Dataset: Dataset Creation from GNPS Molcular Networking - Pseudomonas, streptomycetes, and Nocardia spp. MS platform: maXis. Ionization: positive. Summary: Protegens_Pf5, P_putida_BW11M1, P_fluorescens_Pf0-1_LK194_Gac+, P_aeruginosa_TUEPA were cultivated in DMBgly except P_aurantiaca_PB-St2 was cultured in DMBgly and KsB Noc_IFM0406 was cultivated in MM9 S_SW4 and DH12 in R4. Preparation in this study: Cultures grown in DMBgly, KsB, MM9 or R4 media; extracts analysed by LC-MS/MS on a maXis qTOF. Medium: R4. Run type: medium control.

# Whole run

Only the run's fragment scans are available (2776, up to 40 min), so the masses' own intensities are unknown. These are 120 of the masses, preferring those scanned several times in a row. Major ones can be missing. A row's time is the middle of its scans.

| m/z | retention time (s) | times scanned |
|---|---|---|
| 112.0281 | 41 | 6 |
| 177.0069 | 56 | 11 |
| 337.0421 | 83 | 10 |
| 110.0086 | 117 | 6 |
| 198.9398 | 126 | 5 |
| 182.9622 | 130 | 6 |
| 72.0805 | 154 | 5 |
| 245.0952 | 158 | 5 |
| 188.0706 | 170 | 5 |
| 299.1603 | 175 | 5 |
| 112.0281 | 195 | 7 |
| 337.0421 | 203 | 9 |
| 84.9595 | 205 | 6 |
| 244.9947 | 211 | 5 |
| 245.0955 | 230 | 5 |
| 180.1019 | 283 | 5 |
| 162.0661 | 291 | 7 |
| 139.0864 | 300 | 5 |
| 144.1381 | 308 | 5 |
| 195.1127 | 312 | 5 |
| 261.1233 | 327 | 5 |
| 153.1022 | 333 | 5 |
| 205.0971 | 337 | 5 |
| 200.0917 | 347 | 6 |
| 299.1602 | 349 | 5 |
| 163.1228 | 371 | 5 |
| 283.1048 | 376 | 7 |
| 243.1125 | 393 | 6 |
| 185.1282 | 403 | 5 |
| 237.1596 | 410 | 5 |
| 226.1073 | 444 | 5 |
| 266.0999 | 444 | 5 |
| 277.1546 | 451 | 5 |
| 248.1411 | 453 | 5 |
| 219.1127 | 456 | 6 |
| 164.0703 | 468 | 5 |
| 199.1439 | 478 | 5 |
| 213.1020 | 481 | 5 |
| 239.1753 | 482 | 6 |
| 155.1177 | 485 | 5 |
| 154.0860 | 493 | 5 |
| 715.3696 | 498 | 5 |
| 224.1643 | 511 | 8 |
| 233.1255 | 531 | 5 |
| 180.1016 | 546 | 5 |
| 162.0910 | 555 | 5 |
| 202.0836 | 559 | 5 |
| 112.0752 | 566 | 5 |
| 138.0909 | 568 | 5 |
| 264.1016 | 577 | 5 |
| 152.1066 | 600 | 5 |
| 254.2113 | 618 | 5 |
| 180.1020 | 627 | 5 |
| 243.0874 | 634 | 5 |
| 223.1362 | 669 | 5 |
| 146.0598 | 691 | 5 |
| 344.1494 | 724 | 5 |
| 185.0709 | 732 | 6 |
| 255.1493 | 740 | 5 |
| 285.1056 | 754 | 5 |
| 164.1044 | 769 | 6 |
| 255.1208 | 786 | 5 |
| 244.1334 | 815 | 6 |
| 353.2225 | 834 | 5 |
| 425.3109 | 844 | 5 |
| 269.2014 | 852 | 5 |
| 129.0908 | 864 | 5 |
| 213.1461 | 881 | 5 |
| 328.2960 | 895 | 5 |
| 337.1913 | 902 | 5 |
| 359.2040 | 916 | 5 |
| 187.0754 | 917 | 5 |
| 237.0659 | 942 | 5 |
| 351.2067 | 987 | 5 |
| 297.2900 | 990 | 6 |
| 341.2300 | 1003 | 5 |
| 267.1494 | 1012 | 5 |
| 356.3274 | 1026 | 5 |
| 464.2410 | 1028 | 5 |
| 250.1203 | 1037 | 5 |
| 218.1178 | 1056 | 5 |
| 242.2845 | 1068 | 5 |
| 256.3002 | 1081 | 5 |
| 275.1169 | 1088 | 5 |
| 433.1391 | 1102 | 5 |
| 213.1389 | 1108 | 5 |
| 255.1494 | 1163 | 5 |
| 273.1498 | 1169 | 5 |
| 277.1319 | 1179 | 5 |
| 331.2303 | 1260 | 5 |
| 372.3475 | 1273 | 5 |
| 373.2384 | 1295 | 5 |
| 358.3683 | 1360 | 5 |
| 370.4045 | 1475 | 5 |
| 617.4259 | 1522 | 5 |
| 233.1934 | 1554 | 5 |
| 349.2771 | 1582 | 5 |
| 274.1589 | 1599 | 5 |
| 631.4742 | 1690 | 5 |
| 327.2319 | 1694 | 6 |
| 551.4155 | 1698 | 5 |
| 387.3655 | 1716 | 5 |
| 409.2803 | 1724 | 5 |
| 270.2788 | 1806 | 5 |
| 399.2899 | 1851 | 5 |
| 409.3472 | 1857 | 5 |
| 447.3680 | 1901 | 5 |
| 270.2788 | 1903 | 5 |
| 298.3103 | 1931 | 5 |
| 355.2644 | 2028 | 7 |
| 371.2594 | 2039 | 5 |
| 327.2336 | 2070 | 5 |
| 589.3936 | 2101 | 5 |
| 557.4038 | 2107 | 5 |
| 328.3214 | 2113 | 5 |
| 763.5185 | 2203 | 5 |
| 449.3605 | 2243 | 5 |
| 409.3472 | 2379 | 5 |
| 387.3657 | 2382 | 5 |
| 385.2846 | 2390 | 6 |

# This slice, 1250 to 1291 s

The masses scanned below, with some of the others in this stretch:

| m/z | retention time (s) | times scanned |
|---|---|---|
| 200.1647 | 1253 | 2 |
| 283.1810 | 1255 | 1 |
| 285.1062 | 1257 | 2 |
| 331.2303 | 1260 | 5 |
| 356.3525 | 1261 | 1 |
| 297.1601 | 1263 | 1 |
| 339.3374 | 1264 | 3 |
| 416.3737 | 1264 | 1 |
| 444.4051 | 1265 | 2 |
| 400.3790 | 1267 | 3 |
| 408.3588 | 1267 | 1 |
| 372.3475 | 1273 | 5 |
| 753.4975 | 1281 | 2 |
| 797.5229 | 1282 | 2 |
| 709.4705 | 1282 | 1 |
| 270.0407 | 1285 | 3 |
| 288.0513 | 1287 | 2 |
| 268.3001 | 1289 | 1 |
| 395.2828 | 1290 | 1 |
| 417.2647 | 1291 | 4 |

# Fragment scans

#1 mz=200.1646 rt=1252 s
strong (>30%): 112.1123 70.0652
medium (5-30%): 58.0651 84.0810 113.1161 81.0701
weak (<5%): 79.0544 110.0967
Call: Ion C11H22NO2+, likely [M+H]+ of C11H21NO2; structure open.
Assigned peaks:
- 112.1123 C7H14N+ (C4H8O2 lost)
- 84.0810 C5H10N+
- 81.0701 C6H9+
- 70.0652 C4H8N+
- 58.0651 C3H8N+

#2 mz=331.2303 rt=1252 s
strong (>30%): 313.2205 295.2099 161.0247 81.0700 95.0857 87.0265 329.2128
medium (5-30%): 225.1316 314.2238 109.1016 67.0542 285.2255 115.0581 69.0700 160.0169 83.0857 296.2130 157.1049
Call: Ion C18H35O3S+, likely [M+H]+ of C18H34O3S; structure open.
Structure candidates for C18H34O3S [M+H]+, most likely first:
- O=C(O)CCCCCCCC1CCC(CCCCCCO)S1 (in silico) 0.07
- 8-[3-[(2R)-2-hydroxyoctyl]thiiran-2-yl]octanoic acid, CCCCCCC(O)CC1SC1CCCCCCCC(=O)O 0.04
- something else 0.89
Assigned peaks:
- 313.2205 C18H33O2S+ (H2O lost)
- 295.2099 C18H31OS+ (2 H2O lost)
- 285.2255 C17H33OS+ (CH2O2 lost)
- 157.1049 C9H17S+
- 115.0581 C6H11S+
- 109.1016 C8H13+
- 95.0857 C7H11+
- 87.0265 C4H7S+
- 83.0857 C6H11+
- 81.0700 C6H9+
- 69.0700 C5H9+
- 67.0542 C5H7+

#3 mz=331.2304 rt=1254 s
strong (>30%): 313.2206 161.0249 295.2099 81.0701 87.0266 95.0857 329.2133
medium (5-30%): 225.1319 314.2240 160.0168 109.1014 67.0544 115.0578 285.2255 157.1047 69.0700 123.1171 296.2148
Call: Ion C18H35O3S+, likely [M+H]+ of C18H34O3S; structure open.
Structure candidates for C18H34O3S [M+H]+, most likely first:
- O=C(O)CCCCCCCC1CCC(CCCCCCO)S1 (in silico) 0.07
- 8-[3-[(2R)-2-hydroxyoctyl]thiiran-2-yl]octanoic acid, CCCCCCC(O)CC1SC1CCCCCCCC(=O)O 0.04
- something else 0.89
Assigned peaks:
- 313.2206 C18H33O2S+ (H2O lost)
- 295.2099 C18H31OS+ (2 H2O lost)
- 285.2255 C17H33OS+ (CH2O2 lost)
- 157.1047 C9H17S+
- 123.1171 C9H15+
- 115.0578 C6H11S+
- 109.1014 C8H13+
- 95.0857 C7H11+
- 87.0266 C4H7S+
- 81.0701 C6H9+
- 69.0700 C5H9+
- 67.0544 C5H7+

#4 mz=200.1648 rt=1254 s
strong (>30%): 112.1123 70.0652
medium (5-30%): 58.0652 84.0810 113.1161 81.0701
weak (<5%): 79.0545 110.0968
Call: Ion C11H22NO2+, likely [M+H]+ of C11H21NO2; structure open.
Assigned peaks:
- 112.1123 C7H14N+ (C4H8O2 lost)
- 84.0810 C5H10N+
- 81.0701 C6H9+
- 70.0652 C4H8N+
- 58.0652 C3H8N+

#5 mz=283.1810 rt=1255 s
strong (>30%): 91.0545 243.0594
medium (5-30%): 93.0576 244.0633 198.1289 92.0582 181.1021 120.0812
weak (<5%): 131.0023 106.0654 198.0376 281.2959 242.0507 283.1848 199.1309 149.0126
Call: Best ion formula, uncertain: C18H23N2O+.

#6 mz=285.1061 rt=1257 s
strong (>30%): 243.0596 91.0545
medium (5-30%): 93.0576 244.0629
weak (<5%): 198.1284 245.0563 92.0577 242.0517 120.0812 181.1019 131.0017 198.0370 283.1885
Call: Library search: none. Formula candidates: C16H17N2OS+, score 0.62. The first would be C16H16N2OS as [M+H]+. If C16H17N2OS+: fragments: 243.0596 C13H11N2OS+, 198.1284 C14H16N+, 91.0545 C7H7+. Mass differences fit C3H6 to 243.0596.

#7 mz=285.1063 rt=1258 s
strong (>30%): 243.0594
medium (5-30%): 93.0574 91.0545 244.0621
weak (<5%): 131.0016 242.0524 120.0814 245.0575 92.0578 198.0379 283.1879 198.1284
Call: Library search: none. Formula candidates: C16H17N2OS+, score 0.38. Mass differences fit C3H6 to 243.0594. By mass alone: 91.0545 C7H7+. Possible markers: 91.0545 (benzyl or tropylium).

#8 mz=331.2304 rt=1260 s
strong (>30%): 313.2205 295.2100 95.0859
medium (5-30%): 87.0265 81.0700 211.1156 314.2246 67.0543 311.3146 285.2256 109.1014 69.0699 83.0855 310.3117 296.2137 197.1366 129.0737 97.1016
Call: Ion C18H35O3S+, likely [M+H]+ of C18H34O3S; structure open.
Structure candidates for C18H34O3S [M+H]+, most likely first:
- O=C(O)CCCCCCCC1CCC(CCCCCCO)S1 (in silico) 0.07
- 8-[3-[(2R)-2-hydroxyoctyl]thiiran-2-yl]octanoic acid, CCCCCCC(O)CC1SC1CCCCCCCC(=O)O 0.04
- something else 0.89
Assigned peaks:
- 313.2205 C18H33O2S+ (H2O lost)
- 295.2100 C18H31OS+ (2 H2O lost)
- 285.2256 C17H33OS+ (CH2O2 lost)
- 197.1366 C12H21S+
- 129.0737 C7H13S+
- 109.1014 C8H13+
- 97.1016 C7H13+
- 95.0859 C7H11+
- 87.0265 C4H7S+
- 83.0855 C6H11+
- 81.0700 C6H9+
- 69.0699 C5H9+
- 67.0543 C5H7+

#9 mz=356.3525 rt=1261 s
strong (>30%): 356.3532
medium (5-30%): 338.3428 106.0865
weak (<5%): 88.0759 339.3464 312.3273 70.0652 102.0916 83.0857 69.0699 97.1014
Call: [M+H]+ of C22H45NO2; a weak lead is n-oleyldiethanolamine, CCCCCCCCC=CCCCCCCCCN(CCO)CCO or something close to it.
Assigned peaks:
- 356.3532 precursor
- 338.3428 C22H44NO+ (H2O lost)
- 312.3273 C20H42NO+ (C2H4O lost)
- 106.0865 C4H12NO2+
- 102.0916 C5H12NO+
- 97.1014 C7H13+
- 88.0759 C4H10NO+
- 83.0857 C6H11+
- 70.0652 C4H8N+
- 69.0699 C5H9+

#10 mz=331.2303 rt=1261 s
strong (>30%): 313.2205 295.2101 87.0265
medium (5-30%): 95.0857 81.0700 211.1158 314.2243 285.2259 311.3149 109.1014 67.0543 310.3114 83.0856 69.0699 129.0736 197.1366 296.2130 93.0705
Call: Ion C18H35O3S+, likely [M+H]+ of C18H34O3S; structure open.
Structure candidates for C18H34O3S [M+H]+, most likely first:
- O=C(O)CCCCCCCC1CCC(CCCCCCO)S1 (in silico) 0.07
- 8-[3-[(2R)-2-hydroxyoctyl]thiiran-2-yl]octanoic acid, CCCCCCC(O)CC1SC1CCCCCCCC(=O)O 0.04
- something else 0.89
Assigned peaks:
- 313.2205 C18H33O2S+ (H2O lost)
- 295.2101 C18H31OS+ (2 H2O lost)
- 285.2259 C17H33OS+ (CH2O2 lost)
- 197.1366 C12H21S+
- 129.0736 C7H13S+
- 109.1014 C8H13+
- 95.0857 C7H11+
- 93.0705 C7H9+
- 87.0265 C4H7S+
- 83.0856 C6H11+
- 81.0700 C6H9+
- 69.0699 C5H9+
- 67.0543 C5H7+

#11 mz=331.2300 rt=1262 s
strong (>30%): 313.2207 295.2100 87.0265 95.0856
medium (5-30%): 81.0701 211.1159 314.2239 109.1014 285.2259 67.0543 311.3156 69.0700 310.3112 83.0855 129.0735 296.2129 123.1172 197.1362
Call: Ion C18H35O3S+, likely [M+H]+ of C18H34O3S; structure open.
Structure candidates for C18H34O3S [M+H]+, most likely first:
- O=C(O)CCCCCCCC1CCC(CCCCCCO)S1 (in silico) 0.07
- 8-[3-[(2R)-2-hydroxyoctyl]thiiran-2-yl]octanoic acid, CCCCCCC(O)CC1SC1CCCCCCCC(=O)O 0.04
- something else 0.89
Assigned peaks:
- 313.2207 C18H33O2S+ (H2O lost)
- 295.2100 C18H31OS+ (2 H2O lost)
- 285.2259 C17H33OS+ (CH2O2 lost)
- 197.1362 C12H21S+
- 129.0735 C7H13S+
- 123.1172 C9H15+
- 109.1014 C8H13+
- 95.0856 C7H11+
- 87.0265 C4H7S+
- 83.0855 C6H11+
- 81.0701 C6H9+
- 69.0700 C5H9+
- 67.0543 C5H7+

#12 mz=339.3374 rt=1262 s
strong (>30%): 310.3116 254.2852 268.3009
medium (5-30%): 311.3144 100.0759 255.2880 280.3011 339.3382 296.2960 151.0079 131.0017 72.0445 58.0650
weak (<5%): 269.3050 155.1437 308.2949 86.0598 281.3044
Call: Ion C21H43N2O+, likely [M+H]+ of C21H42N2O; structure open.
Assigned peaks:
- 339.3382 precursor
- 310.3116 C20H40NO+ (CH3N lost)
- 296.2960 C19H38NO+ (C2H5N lost)
- 280.3011 C19H38N+ (C2H5NO lost)
- 268.3009 C18H38N+ (C3H5NO lost)
- 254.2852 C17H36N+ (C4H7NO lost)
- 155.1437 C10H19O+
- 100.0759 C5H10NO+
- 72.0445 C3H6NO+
- 58.0650 C3H8N+

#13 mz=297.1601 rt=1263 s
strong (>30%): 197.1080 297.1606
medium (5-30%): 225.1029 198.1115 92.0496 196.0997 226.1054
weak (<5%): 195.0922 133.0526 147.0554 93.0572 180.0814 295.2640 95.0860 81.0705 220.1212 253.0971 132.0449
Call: Ion C18H21N2O2+, likely [M+H]+ of C18H20N2O2; structure open.
Assigned peaks:
- 297.1606 precursor
- 225.1029 C14H13N2O+ (C4H8O lost)
- 197.1080 C13H13N2+
- 195.0922 C13H11N2+
- 147.0554 C8H7N2O+
- 92.0496 C6H6N+

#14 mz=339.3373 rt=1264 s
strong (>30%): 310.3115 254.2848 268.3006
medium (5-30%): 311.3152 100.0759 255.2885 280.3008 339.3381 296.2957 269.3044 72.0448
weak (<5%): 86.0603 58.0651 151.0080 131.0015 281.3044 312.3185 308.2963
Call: Ion C21H43N2O+, likely [M+H]+ of C21H42N2O; structure open.
Assigned peaks:
- 339.3381 precursor
- 310.3115 C20H40NO+ (CH3N lost)
- 296.2957 C19H38NO+ (C2H5N lost)
- 280.3008 C19H38N+ (C2H5NO lost)
- 268.3006 C18H38N+ (C3H5NO lost)
- 254.2848 C17H36N+ (C4H7NO lost)
- 100.0759 C5H10NO+
- 86.0603 C4H8NO+
- 72.0448 C3H6NO+
- 58.0651 C3H8N+

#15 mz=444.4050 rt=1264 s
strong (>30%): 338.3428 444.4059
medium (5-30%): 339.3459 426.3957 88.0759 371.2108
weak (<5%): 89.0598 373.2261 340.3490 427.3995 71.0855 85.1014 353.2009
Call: Ion C26H54NO4+, likely [M+H]+ of C26H53NO4; structure open.
Structure candidates for C26H53NO4 [M+H]+, most likely first:
- CCCCCCCCC=CCCCCCCCCN(CCO)CCOCCOCCO (in silico) 0.15
- something else 0.85
Assigned peaks:
- 444.4059 precursor
- 426.3957 C26H52NO3+ (H2O lost)
- 338.3428 C22H44NO+
- 88.0759 C4H10NO+

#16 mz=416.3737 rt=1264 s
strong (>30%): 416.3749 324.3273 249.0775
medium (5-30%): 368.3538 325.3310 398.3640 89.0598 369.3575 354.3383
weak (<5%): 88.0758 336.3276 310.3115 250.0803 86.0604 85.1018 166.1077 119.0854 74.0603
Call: Ion C24H50NO4+, likely [M+H]+ of C24H49NO4; structure open.
Assigned peaks:
- 416.3749 precursor
- 398.3640 C24H48NO3+ (H2O lost)
- 368.3538 C23H46NO2+ (CH4O2 lost)
- 354.3383 C22H44NO2+ (C2H6O2 lost)
- 336.3276 C22H42NO+
- 324.3273 C21H42NO+ (C3H8O3 lost)
- 310.3115 C20H40NO+
- 166.1077 C6H16NO4+
- 119.0854 C9H11+
- 88.0758 C4H10NO+
- 86.0604 C4H8NO+
- 85.1018 C6H13+
- 74.0603 C3H8NO+

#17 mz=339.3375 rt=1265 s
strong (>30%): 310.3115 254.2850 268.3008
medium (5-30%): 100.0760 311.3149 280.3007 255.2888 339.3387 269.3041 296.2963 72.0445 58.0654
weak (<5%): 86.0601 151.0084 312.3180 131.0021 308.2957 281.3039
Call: Ion C21H43N2O+, likely [M+H]+ of C21H42N2O; structure open.
Assigned peaks:
- 339.3387 precursor
- 310.3115 C20H40NO+ (CH3N lost)
- 296.2963 C19H38NO+ (C2H5N lost)
- 280.3007 C19H38N+ (C2H5NO lost)
- 268.3008 C18H38N+ (C3H5NO lost)
- 254.2850 C17H36N+ (C4H7NO lost)
- 100.0760 C5H10NO+
- 86.0601 C4H8NO+
- 72.0445 C3H6NO+
- 58.0654 C3H8N+

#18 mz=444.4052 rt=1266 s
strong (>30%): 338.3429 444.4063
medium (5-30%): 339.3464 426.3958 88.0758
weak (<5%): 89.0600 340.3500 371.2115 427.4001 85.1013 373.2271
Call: Ion C26H54NO4+, likely [M+H]+ of C26H53NO4; structure open.
Structure candidates for C26H53NO4 [M+H]+, most likely first:
- CCCCCCCCC=CCCCCCCCCN(CCO)CCOCCOCCO (in silico) 0.15
- something else 0.85
Assigned peaks:
- 444.4063 precursor
- 426.3958 C26H52NO3+ (H2O lost)
- 338.3429 C22H44NO+
- 88.0758 C4H10NO+

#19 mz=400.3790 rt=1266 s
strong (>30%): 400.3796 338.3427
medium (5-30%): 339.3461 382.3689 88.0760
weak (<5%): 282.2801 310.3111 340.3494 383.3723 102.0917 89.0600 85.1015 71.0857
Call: Likely CCCCCCCCC=CCCCCCCCCN(CCO)CCOCCO or a close isomer (C24H49NO3, [M+H]+).
Assigned peaks:
- 400.3796 precursor
- 382.3689 C24H48NO2+ (H2O lost)
- 338.3427 C22H44NO+ (C2H6O2 lost)
- 310.3111 C20H40NO+ (C4H10O2 lost)
- 282.2801 C18H36NO+
- 88.0760 C4H10NO+

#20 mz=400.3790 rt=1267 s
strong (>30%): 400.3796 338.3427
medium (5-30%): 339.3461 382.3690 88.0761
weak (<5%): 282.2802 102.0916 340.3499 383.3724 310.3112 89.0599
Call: Likely CCCCCCCCC=CCCCCCCCCN(CCO)CCOCCO or a close isomer (C24H49NO3, [M+H]+).
Assigned peaks:
- 400.3796 precursor
- 382.3690 C24H48NO2+ (H2O lost)
- 338.3427 C22H44NO+ (C2H6O2 lost)
- 282.2802 C18H36NO+
- 88.0761 C4H10NO+

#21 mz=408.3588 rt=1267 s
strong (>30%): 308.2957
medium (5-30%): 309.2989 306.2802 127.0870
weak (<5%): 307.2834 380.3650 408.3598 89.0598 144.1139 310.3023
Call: Ion C24H46N3O2+, likely [M+H]+ of C24H45N3O2; structure open.
Structure candidates for C24H45N3O2 [M+H]+, most likely first:
- CCCCCCCCC=CCCCCCCCC(=O)NCCN1CCNC(=O)C1 (in silico) 0.19
- something else 0.81
Assigned peaks:
- 408.3598 precursor
- 308.2957 C20H38NO+
- 306.2802 C20H36NO+
- 127.0870 C6H11N2O+

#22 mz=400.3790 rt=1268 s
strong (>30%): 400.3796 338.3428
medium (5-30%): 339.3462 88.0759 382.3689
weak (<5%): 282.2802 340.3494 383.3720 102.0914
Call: Likely CCCCCCCCC=CCCCCCCCCN(CCO)CCOCCO or a close isomer (C24H49NO3, [M+H]+).
Assigned peaks:
- 400.3796 precursor
- 382.3689 C24H48NO2+ (H2O lost)
- 338.3428 C22H44NO+ (C2H6O2 lost)
- 88.0759 C4H10NO+

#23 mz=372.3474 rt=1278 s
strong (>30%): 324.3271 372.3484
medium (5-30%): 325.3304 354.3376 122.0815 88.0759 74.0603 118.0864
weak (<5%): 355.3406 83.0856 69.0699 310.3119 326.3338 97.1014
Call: [M+H]+ of C22H45NO3; a weak lead is N,N-bis(2-hydroxyethyl)octadec-9-en-1-amine oxide, CCCCCCCCC=CCCCCCCCC[N+]([O-])(CCO)CCO or something close to it.
Assigned peaks:
- 372.3484 precursor
- 354.3376 C22H44NO2+ (H2O lost)
- 324.3271 C21H42NO+ (CH4O2 lost)
- 122.0815 C4H12NO3+
- 118.0864 C5H12NO2+
- 88.0759 C4H10NO+
- 74.0603 C3H8NO+

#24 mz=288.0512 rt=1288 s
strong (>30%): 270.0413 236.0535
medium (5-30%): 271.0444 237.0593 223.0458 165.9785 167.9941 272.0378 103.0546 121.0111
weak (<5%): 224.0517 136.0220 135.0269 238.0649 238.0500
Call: [M+H]+ of C15H13NOS2; best candidate, uncertain: 2-(1,3-benzothiazol-2-ylsulfanyl)-1-phenylethanol, OC(CSc1nc2ccccc2s1)c1ccccc1. Likely class: Benzothiazoles.
Structure candidates for C15H13NOS2 [M+H]+, most likely first:
- 2-(1,3-benzothiazol-2-ylsulfanyl)-1-phenylethanol, OC(CSc1nc2ccccc2s1)c1ccccc1 0.63
- something else 0.37
Assigned peaks:
- 270.0413 C15H12NS2+ (H2O lost)
- 236.0535 C15H10NS+
- 223.0458 C14H9NS+•
- 167.9941 C7H6NS2+
- 165.9785 C7H4NS2+
- 136.0220 C7H6NS+
- 121.0111 C7H5S+
- 103.0546 C8H7+

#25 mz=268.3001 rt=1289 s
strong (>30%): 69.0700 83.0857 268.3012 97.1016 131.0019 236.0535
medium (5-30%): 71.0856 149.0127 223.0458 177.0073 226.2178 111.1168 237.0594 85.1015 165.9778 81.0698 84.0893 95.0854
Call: Ion formula C18H38N+; adduct and structure open.
Assigned peaks:
- 268.3012 precursor
- 111.1168 C8H15+
- 97.1016 C7H13+
- 95.0854 C7H11+
- 85.1015 C6H13+
- 83.0857 C6H11+
- 81.0698 C6H9+
- 71.0856 C5H11+
- 69.0700 C5H9+

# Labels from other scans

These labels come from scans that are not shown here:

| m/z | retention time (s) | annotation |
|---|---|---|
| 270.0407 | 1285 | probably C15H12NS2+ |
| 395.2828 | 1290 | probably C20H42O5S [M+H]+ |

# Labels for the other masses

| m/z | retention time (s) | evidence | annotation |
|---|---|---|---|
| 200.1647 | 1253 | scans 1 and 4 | probably C11H21NO2 [M+H]+ |
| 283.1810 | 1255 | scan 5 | tentatively C18H23N2O+ |
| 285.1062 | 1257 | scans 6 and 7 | unassigned |
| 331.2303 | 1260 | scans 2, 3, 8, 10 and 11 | probably C18H34O3S [M+H]+ |
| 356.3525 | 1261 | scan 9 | tentatively n-oleyldiethanolamine or an isomer, C22H45NO2 [M+H]+, usually a lab contaminant |
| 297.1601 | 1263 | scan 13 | probably C18H20N2O2 [M+H]+ |
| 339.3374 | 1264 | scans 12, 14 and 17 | probably C21H42N2O [M+H]+ |
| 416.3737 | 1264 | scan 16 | probably C24H49NO4 [M+H]+ |
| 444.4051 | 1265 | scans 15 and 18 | probably C26H53NO4 [M+H]+ |
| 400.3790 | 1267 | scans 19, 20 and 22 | likely CCCCCCCCC=CCCCCCCCCN(CCO)CCOCCO or an isomer, C24H49NO3 [M+H]+, usually a lab contaminant |
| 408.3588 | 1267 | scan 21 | probably C24H45N3O2 [M+H]+ |
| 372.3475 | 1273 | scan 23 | tentatively N,N-bis(2-hydroxyethyl)octadec-9-en-1-amine oxide or an isomer, C22H45NO3 [M+H]+, usually a lab contaminant |
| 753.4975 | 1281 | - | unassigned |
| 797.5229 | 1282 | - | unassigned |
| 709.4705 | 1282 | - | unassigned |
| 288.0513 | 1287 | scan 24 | tentatively 2-(1,3-benzothiazol-2-ylsulfanyl)-1-phenylethanol, C15H13NOS2 [M+H]+ |
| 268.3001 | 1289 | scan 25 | C18H38N+ |
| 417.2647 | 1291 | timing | probably [M+Na]+ of the molecule that gives 395.2828 (C20H42O5S) |

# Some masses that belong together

- At 1290 s, 2 masses probably come from one molecule, C20H42O5S: 395.2828 [M+H]+ and 417.2647 [M+Na]+.